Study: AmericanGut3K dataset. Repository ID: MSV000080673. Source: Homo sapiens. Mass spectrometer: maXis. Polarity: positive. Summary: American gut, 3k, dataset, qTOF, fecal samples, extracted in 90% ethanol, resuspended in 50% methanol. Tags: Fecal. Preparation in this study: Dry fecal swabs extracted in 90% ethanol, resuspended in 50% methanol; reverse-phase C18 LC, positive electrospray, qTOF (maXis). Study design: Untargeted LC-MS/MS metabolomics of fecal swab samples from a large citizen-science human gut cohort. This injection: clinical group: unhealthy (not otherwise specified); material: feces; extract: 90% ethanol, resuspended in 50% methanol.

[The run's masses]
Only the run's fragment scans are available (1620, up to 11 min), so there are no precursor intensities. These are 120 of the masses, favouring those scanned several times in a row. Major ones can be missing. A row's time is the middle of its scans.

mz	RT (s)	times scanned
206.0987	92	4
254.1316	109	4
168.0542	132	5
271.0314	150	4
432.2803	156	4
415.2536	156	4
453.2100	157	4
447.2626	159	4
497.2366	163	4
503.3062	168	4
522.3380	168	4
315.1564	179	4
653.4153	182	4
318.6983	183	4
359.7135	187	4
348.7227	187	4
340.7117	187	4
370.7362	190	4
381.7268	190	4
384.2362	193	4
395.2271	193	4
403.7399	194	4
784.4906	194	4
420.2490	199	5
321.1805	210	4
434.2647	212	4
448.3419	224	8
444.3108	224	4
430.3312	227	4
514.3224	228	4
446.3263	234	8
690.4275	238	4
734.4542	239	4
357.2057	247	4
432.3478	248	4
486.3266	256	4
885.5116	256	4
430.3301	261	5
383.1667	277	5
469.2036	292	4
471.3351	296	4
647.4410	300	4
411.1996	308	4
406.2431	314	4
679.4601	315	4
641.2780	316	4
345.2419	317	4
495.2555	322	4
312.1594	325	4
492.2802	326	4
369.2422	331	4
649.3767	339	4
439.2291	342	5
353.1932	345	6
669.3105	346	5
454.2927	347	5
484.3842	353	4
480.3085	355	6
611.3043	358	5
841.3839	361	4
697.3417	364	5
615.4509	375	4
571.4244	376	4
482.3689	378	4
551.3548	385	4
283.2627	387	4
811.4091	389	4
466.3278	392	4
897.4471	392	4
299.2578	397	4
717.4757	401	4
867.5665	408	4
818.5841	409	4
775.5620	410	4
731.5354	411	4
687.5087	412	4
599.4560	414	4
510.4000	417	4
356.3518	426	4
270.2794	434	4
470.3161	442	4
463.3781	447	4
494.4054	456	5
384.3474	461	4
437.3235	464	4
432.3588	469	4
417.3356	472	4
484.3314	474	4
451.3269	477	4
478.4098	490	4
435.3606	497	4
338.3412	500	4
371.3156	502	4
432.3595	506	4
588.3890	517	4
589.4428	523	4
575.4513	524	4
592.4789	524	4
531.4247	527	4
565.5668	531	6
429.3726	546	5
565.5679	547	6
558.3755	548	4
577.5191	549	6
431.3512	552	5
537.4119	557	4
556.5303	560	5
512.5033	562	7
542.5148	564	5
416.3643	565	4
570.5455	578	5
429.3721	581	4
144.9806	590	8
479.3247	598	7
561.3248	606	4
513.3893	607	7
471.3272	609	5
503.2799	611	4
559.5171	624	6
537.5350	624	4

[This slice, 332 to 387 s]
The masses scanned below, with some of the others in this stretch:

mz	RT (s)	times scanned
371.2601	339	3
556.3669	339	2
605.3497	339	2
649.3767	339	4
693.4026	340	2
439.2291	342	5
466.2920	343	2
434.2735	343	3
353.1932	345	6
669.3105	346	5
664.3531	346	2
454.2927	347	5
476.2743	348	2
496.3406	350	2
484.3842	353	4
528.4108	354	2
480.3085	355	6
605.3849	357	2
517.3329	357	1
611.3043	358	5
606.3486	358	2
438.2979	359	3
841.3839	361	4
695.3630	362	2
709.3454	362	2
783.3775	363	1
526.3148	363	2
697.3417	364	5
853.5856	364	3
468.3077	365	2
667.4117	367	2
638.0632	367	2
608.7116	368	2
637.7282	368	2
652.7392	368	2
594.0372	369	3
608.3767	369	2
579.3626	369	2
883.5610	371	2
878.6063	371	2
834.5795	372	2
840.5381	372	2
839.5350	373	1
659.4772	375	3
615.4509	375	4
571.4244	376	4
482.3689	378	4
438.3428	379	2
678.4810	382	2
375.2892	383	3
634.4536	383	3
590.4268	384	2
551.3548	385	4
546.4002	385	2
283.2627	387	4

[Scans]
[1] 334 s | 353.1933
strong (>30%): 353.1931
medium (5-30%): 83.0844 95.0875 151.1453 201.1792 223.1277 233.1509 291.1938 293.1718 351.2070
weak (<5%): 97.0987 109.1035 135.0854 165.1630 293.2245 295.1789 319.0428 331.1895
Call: Best ion formula, uncertain: C17H30NaO6+.

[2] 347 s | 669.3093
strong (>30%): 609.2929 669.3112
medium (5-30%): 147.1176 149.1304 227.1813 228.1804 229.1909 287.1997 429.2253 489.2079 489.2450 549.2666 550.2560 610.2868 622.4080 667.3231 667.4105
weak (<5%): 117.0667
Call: Best ion formula, uncertain: C31H50NaO14+. Estimated probability 0.62.
Peaks: 669.3112 = C31H50NaO14+ precursor | 609.2929 = C31H45O12+ | 489.2450 = C25H38NaO8+ | 489.2079 = C24H34NaO9+ | 429.2253 = C23H34NaO6+ | 287.1997 = C19H27O2+

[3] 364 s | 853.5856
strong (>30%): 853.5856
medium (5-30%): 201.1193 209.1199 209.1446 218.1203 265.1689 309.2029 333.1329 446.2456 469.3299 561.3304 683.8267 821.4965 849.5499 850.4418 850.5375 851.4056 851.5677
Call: Best ion formula, uncertain: C42H86NaO15+. Another ion of the same compound would help confirm this.

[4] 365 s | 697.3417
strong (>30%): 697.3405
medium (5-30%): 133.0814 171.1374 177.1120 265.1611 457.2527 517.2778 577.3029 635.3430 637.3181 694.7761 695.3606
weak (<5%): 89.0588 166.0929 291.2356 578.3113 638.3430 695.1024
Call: Best ion formula, uncertain: C33H54NaO14+. A better scan would help confirm this.

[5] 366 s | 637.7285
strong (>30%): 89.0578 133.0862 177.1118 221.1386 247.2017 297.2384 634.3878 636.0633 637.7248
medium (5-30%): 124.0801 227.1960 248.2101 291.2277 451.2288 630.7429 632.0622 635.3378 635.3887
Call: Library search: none. Formula: undetermined. By mass alone: 133.0862 C6H13O3+. Commonly read as 133.0862 (polyethylene glycol unit), though other structures fit.

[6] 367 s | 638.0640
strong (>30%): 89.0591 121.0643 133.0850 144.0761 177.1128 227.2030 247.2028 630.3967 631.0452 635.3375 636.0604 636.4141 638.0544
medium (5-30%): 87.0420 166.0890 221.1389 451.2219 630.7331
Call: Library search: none. Formula: undetermined. By mass alone: 144.0761 C5H10N3O2+, 89.0591 C4H9O2+. Commonly read as 89.0591 (polyethylene glycol unit), though other structures fit.

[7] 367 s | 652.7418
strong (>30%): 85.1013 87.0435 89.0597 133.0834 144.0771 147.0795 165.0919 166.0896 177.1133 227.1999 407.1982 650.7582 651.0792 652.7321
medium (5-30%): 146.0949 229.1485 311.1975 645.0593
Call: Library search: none. Formula: undetermined. By mass alone: 89.0597 C4H9O2+, 87.0435 C4H7O2+, 85.1013 C6H13+. Commonly read as 89.0597 (polyethylene glycol unit), though other structures fit.

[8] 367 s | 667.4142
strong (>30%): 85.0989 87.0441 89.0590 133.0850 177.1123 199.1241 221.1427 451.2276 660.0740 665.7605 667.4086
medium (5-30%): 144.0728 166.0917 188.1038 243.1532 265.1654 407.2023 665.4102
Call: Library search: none. Formula: undetermined. By mass alone: 89.0590 C4H9O2+, 87.0441 C4H7O2+. Commonly read as 89.0590 (polyethylene glycol unit), though other structures fit.

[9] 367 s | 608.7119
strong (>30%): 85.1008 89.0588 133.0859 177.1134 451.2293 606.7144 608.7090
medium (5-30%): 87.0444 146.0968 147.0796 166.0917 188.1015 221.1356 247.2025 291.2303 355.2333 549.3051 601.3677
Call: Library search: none. Formula: undetermined. By mass alone: 146.0968 C10H12N+, 89.0588 C4H9O2+, 87.0444 C4H7O2+, 85.1008 C6H13+. Commonly read as 89.0588 (polyethylene glycol unit), though other structures fit.

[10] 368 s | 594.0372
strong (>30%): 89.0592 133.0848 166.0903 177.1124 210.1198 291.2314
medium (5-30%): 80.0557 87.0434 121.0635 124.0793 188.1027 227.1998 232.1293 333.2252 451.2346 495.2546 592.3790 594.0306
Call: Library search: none. Formula: undetermined. By mass alone: 89.0592 C4H9O2+, 87.0434 C4H7O2+. Commonly read as 89.0592 (polyethylene glycol unit), though other structures fit.

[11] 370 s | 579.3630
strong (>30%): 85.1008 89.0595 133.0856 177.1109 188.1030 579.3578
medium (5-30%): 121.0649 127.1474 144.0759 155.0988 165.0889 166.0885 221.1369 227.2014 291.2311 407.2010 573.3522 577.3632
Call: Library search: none. Formula: undetermined. By mass alone: 144.0759 C5H10N3O2+, 127.1474 C9H19+, 121.0649 C8H9O+, 89.0595 C4H9O2+, 85.1008 C6H13+. Commonly read as 89.0595 (polyethylene glycol unit), though other structures fit.

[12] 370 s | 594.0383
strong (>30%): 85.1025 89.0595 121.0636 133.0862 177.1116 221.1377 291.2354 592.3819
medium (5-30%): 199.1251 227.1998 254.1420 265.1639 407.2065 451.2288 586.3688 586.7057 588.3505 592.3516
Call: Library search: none. Formula: undetermined. By mass alone: 133.0862 C6H13O3+, 89.0595 C4H9O2+. Commonly read as 133.0862 (polyethylene glycol unit), 89.0595 (polyethylene glycol unit), though other structures fit.

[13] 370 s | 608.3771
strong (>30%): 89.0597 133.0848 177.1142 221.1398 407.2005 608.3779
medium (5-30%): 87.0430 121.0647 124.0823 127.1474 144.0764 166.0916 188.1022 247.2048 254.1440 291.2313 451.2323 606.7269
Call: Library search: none. Formula: undetermined. By mass alone: 127.1474 C9H19+, 89.0597 C4H9O2+, 87.0430 C4H7O2+. Commonly read as 89.0597 (polyethylene glycol unit), though other structures fit.

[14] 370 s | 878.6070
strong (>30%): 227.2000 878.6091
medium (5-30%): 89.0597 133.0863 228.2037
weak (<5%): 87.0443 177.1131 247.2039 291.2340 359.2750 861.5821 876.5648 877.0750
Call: Likely CCCCCCCCCCCC(=O)OCCOCCOCCOCCOCCOCCOCCOCCOCCOCCOCCOCCOCCOCCOCCO or a close isomer (C42H84O17, [M+NH4]+). Estimated probability 0.75. Likely class: Fatty Acyls.
Peaks: 878.6091 = C42H88NO17+ precursor | 227.2000 = C14H27O2+ | 133.0863 = C6H13O3+ | 89.0597 = C4H9O2+

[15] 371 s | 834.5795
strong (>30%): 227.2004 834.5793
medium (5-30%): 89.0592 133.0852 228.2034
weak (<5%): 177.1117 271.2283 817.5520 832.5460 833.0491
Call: Likely CCCCCCCCCCCC(=O)OCCOCCOCCOCCOCCOCCOCCOCCOCCOCCOCCOCCOCCOCCO or a close isomer (C40H80O16, [M+NH4]+). Estimated probability 0.76. Likely class: Fatty Acyls.
Peaks: 834.5793 = C40H84NO16+ precursor | 227.2004 = C14H27O2+ | 133.0852 = C6H13O3+ | 89.0592 = C4H9O2+

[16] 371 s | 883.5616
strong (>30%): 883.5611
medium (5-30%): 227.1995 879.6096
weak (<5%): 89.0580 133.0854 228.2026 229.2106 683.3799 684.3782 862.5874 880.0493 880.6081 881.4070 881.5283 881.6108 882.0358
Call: Appears at about the same time as scan 14, and together they fit one molecule, C42H84O17, as [M+NH4]+ there and [M+Na]+ here. Tentatively CCCCCCCCCCCC(=O)OCCOCCOCCOCCOCCOCCOCCOCCOCCOCCOCCOCCOCCOCCOCCO or a related isomer (C42H84O17, [M+Na]+).

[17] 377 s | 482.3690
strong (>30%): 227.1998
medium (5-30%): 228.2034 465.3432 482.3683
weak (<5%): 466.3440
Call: Likely CCCCCCCCCCCC(=O)OCCOCCOCCOCCOCCOCCO or a close isomer (C24H48O8, [M+NH4]+). Estimated probability 0.77. Likely class: Fatty Acyls.
Peaks: 482.3683 = C24H52NO8+ precursor | 465.3432 = C24H49O8+ | 227.1998 = C14H27O2+

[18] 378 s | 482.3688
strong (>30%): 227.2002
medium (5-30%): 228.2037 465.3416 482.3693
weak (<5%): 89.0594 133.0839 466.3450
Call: Likely CCCCCCCCCCCC(=O)OCCOCCOCCOCCOCCOCCO or a close isomer (C24H48O8, [M+NH4]+). Estimated probability 0.77. Likely class: Fatty Acyls.
Peaks: 482.3693 = C24H52NO8+ precursor | 465.3416 = C24H49O8+ | 227.2002 = C14H27O2+

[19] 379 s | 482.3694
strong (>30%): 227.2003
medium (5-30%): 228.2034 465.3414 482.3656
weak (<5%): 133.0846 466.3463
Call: Likely CCCCCCCCCCCC(=O)OCCOCCOCCOCCOCCOCCO or a close isomer (C24H48O8, [M+NH4]+). Estimated probability 0.77.
Peaks: 482.3656 = C24H52NO8+ precursor | 465.3414 = C24H49O8+ | 227.2003 = C14H27O2+

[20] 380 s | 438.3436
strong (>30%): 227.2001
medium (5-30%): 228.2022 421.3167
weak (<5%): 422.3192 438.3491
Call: Likely CCCCCCCCCCCC(=O)OCCOCCOCCOCCOCCO or a close isomer (C22H44O7, [M+NH4]+). Estimated probability 0.75. Likely class: Fatty Acyls.
Peaks: 421.3167 = C22H45O7+ | 227.2001 = C14H27O2+

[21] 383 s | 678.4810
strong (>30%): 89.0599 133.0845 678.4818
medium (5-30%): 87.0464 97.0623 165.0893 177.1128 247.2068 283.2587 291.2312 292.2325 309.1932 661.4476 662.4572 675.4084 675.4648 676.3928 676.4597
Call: Best ion formula, uncertain: C35H68NO11+.

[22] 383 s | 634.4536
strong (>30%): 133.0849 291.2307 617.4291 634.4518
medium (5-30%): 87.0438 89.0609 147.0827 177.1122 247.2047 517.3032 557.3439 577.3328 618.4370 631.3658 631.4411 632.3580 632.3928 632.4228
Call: [M+NH4]+ of C33H60O10; best candidate, uncertain: Nonoxynol-9, CCCCCCCCCc1ccc(OCCOCCOCCOCCOCCOCCOCCOCCOCCO)cc1.

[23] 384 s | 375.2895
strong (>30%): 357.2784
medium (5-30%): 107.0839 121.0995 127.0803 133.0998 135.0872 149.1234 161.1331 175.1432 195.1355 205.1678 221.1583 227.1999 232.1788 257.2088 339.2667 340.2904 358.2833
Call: Composition C24H39O3+; not identified further. A better scan would help confirm this. Estimated probability 0.98.
Peaks: 357.2784 = C24H37O2+ | 339.2667 = C24H35O+ | 227.1999 = C14H27O2+ | 161.1331 = C12H17+

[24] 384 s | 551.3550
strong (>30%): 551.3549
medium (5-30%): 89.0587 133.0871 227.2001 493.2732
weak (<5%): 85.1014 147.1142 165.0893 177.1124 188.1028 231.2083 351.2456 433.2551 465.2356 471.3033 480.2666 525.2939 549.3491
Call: Best ion formula, uncertain: C29H52NaO8+. Another ion of the same compound would help confirm this.

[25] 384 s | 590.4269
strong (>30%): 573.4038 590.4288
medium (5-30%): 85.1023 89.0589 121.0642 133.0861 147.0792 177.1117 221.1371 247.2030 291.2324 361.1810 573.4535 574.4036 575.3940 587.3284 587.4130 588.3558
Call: Composition C31H60NO9+; not identified further. A better scan would help confirm this.

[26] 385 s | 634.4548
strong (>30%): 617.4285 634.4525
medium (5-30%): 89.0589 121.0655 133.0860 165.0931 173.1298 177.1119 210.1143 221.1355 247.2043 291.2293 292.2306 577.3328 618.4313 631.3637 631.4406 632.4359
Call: [M+NH4]+ of C33H60O10; best candidate, uncertain: Nonoxynol-9, CCCCCCCCCc1ccc(OCCOCCOCCOCCOCCOCCOCCOCCOCCO)cc1.

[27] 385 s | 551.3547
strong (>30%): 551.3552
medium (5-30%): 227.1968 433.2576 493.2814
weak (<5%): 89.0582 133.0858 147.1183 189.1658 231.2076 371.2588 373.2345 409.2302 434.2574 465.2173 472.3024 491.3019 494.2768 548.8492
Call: Best ion formula, uncertain: C31H51O8+. A better scan would help confirm this.

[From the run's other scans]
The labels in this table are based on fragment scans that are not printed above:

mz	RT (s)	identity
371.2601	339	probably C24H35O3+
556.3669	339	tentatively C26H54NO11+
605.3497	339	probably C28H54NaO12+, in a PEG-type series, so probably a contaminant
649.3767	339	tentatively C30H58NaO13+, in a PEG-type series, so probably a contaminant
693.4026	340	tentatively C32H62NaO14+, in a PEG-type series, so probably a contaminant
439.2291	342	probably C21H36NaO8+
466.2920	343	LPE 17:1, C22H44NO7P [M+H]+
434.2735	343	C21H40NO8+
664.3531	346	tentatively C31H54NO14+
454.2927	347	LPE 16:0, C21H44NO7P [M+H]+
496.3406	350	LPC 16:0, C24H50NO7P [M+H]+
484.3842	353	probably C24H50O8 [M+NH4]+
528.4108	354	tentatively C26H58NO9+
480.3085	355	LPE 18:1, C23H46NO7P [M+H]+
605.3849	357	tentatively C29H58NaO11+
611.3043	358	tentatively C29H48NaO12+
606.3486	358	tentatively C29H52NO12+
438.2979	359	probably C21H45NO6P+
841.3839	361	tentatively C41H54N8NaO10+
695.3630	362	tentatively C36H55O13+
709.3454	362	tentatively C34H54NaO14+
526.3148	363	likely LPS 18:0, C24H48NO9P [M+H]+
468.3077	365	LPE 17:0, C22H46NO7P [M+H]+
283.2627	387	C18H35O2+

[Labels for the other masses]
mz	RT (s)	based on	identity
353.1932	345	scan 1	tentatively C17H30NaO6+
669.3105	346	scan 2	tentatively C31H50NaO14+
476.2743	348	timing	probably [M+Na]+ of the molecule that gives 454.2927 (LPE 16:0)
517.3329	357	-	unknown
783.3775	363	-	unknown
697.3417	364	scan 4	tentatively C33H54NaO14+
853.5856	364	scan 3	tentatively C42H86NaO15+
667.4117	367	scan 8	unknown
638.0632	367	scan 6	unknown
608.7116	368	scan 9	unknown
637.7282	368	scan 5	unknown
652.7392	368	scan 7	unknown
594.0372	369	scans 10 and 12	unknown
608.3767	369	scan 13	unknown
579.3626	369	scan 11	unknown
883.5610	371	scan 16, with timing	probably [M+Na]+ of the molecule that gives 878.6063 (C42H84O17), usually a lab contaminant
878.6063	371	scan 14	likely CCCCCCCCCCCC(=O)OCCOCCOCCOCCOCCOCCOCCOCCOCCOCCOCCOCCOCCOCCOCCO or an isomer, C42H84O17 [M+NH4]+, usually a lab contaminant
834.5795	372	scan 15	likely CCCCCCCCCCCC(=O)OCCOCCOCCOCCOCCOCCOCCOCCOCCOCCOCCOCCOCCOCCO or an isomer, C40H80O16 [M+NH4]+, usually a lab contaminant
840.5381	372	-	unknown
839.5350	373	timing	probably [M+Na]+ of the molecule that gives 834.5795 (C40H80O16), usually a lab contaminant
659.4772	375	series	likely an ethoxylated polymer, one of a series with steps of C2H4O
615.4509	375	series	likely an ethoxylated polymer, one of a series with steps of C2H4O
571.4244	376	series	likely an ethoxylated polymer, one of a series with steps of C2H4O
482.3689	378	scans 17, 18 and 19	likely CCCCCCCCCCCC(=O)OCCOCCOCCOCCOCCOCCO or an isomer, C24H48O8 [M+NH4]+, usually a lab contaminant
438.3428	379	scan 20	likely CCCCCCCCCCCC(=O)OCCOCCOCCOCCOCCO or an isomer, C22H44O7 [M+NH4]+, usually a lab contaminant
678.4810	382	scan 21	tentatively C35H68NO11+
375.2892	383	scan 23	probably C24H39O3+
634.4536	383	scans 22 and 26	tentatively Nonoxynol-9, C33H60O10 [M+NH4]+, usually a lab contaminant
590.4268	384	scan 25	probably C31H60NO9+
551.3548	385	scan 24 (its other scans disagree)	tentatively C29H52NaO8+
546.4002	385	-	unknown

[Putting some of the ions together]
- At 347 s, 2 masses probably come from one molecule, LPE 16:0 (C21H44NO7P): 454.2927 [M+H]+ and 476.2743 [M+Na]+.
- At 371 s, 2 masses probably come from one molecule, likely CCCCCCCCCCCC(=O)OCCOCCOCCOCCOCCOCCOCCOCCOCCOCCOCCOCCOCCOCCOCCO or an isomer (C42H84O17), usually a lab contaminant: 878.6063 [M+NH4]+ and 883.5610 [M+Na]+.
- At 372 s, 2 masses probably come from one molecule, likely CCCCCCCCCCCC(=O)OCCOCCOCCOCCOCCOCCOCCOCCOCCOCCOCCOCCOCCOCCO or an isomer (C40H80O16), usually a lab contaminant: 834.5795 [M+NH4]+ and 839.5350 [M+Na]+.